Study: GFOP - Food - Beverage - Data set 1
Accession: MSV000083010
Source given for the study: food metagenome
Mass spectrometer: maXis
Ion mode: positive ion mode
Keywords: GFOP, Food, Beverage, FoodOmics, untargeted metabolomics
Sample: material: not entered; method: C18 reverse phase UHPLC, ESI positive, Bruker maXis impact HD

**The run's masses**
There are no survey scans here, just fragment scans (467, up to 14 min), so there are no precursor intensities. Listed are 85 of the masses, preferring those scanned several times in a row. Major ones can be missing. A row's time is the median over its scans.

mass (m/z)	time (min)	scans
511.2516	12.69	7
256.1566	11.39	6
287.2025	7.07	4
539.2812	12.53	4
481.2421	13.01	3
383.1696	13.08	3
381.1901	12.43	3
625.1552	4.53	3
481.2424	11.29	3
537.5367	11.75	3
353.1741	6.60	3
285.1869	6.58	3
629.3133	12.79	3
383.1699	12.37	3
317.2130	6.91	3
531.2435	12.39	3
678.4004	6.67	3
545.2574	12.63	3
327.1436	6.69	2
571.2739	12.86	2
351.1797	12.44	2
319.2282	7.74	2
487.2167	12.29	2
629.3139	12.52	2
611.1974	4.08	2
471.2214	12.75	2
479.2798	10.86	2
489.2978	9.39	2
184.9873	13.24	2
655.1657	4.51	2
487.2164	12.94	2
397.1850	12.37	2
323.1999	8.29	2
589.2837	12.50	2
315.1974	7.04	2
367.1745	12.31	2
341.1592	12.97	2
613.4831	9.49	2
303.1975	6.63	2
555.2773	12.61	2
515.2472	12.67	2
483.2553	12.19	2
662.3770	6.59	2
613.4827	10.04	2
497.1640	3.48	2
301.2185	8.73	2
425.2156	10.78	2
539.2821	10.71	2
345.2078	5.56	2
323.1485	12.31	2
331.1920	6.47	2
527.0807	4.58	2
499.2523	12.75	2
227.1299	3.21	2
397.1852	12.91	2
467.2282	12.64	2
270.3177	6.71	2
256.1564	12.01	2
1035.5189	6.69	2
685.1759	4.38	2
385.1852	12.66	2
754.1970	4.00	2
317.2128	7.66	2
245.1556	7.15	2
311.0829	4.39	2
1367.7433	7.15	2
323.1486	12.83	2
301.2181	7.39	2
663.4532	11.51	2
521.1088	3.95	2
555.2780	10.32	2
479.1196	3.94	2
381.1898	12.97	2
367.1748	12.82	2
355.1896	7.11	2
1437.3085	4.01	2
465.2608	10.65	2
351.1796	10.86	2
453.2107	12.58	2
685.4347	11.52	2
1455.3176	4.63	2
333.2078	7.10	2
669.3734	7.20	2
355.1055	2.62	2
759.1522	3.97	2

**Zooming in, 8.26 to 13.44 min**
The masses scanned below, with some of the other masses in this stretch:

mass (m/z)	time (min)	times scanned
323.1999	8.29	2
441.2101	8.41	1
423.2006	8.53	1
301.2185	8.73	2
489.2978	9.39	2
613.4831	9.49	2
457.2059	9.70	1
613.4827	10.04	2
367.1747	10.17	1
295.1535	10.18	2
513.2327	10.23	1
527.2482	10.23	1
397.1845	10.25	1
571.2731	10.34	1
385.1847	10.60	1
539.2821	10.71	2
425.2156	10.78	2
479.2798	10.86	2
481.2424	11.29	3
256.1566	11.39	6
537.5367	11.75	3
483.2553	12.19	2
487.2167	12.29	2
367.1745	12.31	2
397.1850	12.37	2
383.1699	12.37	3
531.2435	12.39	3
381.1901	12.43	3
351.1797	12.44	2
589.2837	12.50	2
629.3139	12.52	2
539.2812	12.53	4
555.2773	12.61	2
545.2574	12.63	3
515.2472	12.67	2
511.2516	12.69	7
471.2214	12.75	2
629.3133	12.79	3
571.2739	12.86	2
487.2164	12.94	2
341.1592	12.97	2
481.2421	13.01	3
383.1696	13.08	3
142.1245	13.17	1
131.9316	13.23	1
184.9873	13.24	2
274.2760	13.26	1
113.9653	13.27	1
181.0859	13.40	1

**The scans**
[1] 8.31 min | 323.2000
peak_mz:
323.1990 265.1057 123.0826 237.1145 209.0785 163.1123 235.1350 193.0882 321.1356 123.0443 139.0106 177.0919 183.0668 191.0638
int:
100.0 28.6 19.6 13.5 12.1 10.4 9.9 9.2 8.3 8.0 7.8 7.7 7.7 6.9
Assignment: Small ions: 123.0826 C8H11O+.

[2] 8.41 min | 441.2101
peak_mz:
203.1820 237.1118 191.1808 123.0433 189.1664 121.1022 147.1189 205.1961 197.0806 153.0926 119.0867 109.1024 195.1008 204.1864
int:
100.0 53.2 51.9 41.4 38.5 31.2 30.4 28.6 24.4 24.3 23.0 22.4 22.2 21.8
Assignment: Small ions: 147.1189 C11H15+, 121.1022 C9H13+, 119.0867 C9H11+, 109.1024 C8H13+. Tentative formulas, best first: C20H34NaO9+ 0.18.

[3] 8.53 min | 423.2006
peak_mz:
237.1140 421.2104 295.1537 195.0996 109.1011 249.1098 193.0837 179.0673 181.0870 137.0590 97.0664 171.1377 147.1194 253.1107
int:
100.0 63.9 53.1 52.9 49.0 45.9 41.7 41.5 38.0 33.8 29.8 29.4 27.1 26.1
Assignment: Tentative composition C20H32NaO8+. The call may need more than this one scan.

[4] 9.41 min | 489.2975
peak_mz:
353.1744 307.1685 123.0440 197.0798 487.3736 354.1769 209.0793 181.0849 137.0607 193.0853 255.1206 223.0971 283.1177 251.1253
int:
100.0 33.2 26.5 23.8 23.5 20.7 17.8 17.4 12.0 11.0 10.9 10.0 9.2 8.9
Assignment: No annotation.

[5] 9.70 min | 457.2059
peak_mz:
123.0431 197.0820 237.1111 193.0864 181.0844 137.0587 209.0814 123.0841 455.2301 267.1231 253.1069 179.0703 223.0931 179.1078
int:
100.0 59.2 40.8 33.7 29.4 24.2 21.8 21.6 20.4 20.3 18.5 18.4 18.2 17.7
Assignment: Ion C20H34NaO10+, likely [M+Na]+ of C20H34O10; structure open.
Annotated peaks: 267.1231 C12H20NaO5+ (C8H14O5 lost) | 253.1069 C11H18NaO5+ | 193.0864 C9H14NaO3+ | 181.0844 C8H14NaO3+ | 179.1078 C11H15O2+

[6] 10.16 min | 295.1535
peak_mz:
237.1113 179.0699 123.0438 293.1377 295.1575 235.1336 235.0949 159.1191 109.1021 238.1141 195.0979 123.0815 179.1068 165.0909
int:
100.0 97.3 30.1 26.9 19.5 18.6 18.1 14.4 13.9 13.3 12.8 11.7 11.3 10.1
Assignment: Tentative composition C14H24NaO5+. The call may need more than this one scan.
Annotated peaks: 295.1575 precursor | 235.1336 C12H20NaO3+ (C2H4O2 lost) | 179.1068 C9H16NaO2+ (C5H8O3 lost) | 165.0909 C8H14NaO2+ (C6H10O3 lost) | 159.1191 C12H15+ | 123.0815 C8H11O+ (C6H13NaO4 lost) | 109.1021 C8H13+ (C6H11NaO5 lost)
Ranked candidates for C14H24O5 [M+Na]+: 0.20 CC(=O)OC1CC(C(C)(C)O)C(OC(C)=O)CC1C | 0.03 CC(=O)OCC(C)C1OCC(OC(C)=O)C(C)C1C | 0.03 CCC1(C(C)C)OC(OC(C)=O)C(OC(C)=O)C1C | 0.74 none of these

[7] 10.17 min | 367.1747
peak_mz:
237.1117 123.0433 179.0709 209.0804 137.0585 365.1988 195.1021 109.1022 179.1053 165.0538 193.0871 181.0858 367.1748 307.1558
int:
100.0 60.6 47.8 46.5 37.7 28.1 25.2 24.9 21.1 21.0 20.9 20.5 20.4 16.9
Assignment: Losses from the precursor: C2H4O2 to 307.1558. Small ions: 109.1022 C8H13+.

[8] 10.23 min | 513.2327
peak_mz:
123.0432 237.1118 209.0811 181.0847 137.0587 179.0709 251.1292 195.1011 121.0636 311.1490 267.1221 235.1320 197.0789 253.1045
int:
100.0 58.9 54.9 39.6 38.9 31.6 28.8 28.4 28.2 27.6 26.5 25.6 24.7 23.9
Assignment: Unknown.

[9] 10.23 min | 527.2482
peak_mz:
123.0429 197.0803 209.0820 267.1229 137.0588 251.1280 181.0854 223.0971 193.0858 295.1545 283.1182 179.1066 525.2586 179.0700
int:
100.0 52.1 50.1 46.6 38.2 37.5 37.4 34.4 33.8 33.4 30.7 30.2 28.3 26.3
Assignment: Tentative formulas, best first: C24H40NaO11+ 0.08.

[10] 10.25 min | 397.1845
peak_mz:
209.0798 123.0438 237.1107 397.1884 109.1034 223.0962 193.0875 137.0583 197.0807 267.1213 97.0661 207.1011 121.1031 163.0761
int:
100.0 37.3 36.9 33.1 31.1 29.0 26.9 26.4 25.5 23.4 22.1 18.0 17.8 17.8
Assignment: Ion C18H30NaO8+, likely [M+Na]+ of C18H30O8; structure open.
Annotated peaks: 397.1884 precursor | 267.1213 C12H20NaO5+ (C6H10O3 lost) | 223.0962 C10H16NaO4+ (C8H14O4 lost) | 207.1011 C10H16NaO3+ (C8H14O5 lost) | 193.0875 C11H13O3+ | 163.0761 C10H11O2+ | 121.1031 C9H13+ | 97.0661 C6H9O+

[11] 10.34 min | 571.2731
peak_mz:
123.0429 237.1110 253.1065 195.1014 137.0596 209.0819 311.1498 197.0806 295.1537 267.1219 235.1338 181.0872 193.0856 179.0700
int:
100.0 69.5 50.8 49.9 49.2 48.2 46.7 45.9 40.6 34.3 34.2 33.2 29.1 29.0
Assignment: Tentative formulas, best first: C26H44NaO12+ 0.09.

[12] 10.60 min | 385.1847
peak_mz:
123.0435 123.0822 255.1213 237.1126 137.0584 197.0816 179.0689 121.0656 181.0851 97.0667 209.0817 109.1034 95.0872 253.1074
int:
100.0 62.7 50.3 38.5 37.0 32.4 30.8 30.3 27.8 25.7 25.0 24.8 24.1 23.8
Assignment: Small ions: 123.0822 C8H11O+, 97.0667 C6H9O+, 95.0872 C7H11+.

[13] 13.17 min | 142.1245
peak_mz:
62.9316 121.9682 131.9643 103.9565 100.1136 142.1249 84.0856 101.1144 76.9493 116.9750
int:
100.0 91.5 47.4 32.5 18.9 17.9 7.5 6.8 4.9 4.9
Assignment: Ion C8H16NO+, likely [M+H]+ of C8H15NO; structure open. Some main peaks are unassigned, so the spectrum may be mixed.

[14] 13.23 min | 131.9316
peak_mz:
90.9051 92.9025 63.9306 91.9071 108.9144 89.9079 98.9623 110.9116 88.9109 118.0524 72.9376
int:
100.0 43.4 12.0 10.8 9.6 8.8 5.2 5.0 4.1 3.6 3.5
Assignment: Likely inorganic or metal-containing ion.

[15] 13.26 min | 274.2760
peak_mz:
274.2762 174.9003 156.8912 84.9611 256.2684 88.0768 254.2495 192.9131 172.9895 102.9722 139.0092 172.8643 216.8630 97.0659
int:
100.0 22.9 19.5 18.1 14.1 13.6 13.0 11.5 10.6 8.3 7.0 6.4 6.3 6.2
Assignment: Tentative composition C16H36NO2+. This scan alone may not settle the call.

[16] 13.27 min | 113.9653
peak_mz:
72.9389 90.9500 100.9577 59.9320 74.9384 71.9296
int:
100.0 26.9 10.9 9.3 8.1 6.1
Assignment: Likely inorganic or metal-containing ion.

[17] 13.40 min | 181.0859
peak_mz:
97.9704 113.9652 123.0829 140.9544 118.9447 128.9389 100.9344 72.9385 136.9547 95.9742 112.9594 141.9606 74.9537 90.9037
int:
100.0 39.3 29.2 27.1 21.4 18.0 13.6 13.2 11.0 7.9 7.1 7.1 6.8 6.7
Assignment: Likely inorganic or metal-containing ion.

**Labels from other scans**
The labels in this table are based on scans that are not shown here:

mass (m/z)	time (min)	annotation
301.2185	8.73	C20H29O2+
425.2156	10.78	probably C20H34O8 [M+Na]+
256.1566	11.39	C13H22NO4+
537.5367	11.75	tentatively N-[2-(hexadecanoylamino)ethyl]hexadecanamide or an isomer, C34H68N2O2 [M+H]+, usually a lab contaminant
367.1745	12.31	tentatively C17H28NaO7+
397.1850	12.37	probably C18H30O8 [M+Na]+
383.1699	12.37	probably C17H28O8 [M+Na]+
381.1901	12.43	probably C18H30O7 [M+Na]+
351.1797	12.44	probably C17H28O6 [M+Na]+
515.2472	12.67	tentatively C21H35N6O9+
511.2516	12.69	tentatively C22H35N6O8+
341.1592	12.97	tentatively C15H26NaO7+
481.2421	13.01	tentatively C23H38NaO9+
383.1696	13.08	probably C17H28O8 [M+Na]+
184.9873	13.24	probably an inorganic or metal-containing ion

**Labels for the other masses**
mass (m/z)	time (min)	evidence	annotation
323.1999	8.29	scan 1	not assigned
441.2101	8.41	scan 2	not assigned
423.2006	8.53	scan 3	tentatively C20H32NaO8+
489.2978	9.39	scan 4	not assigned
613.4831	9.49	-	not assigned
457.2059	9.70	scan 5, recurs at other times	probably C20H34O10 [M+Na]+ (perhaps background, or a peak's tail)
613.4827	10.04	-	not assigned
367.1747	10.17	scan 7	not assigned
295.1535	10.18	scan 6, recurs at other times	tentatively C14H24NaO5+ (perhaps background, or a peak's tail)
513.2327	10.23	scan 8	not assigned
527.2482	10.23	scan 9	not assigned
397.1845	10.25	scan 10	probably C18H30O8 [M+Na]+
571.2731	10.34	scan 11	not assigned
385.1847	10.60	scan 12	not assigned
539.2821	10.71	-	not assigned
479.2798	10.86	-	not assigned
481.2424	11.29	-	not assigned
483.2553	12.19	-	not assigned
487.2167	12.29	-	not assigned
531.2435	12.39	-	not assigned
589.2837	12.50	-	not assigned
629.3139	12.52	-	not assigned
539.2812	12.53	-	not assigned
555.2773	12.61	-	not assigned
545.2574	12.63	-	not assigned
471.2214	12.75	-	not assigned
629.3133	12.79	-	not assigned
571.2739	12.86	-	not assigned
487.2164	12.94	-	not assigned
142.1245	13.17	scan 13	probably C8H15NO [M+H]+ (the spectrum may be mixed)
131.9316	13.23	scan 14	probably an inorganic or metal-containing ion
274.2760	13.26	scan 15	tentatively C16H36NO2+
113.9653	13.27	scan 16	probably an inorganic or metal-containing ion
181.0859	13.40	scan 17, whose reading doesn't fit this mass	not assigned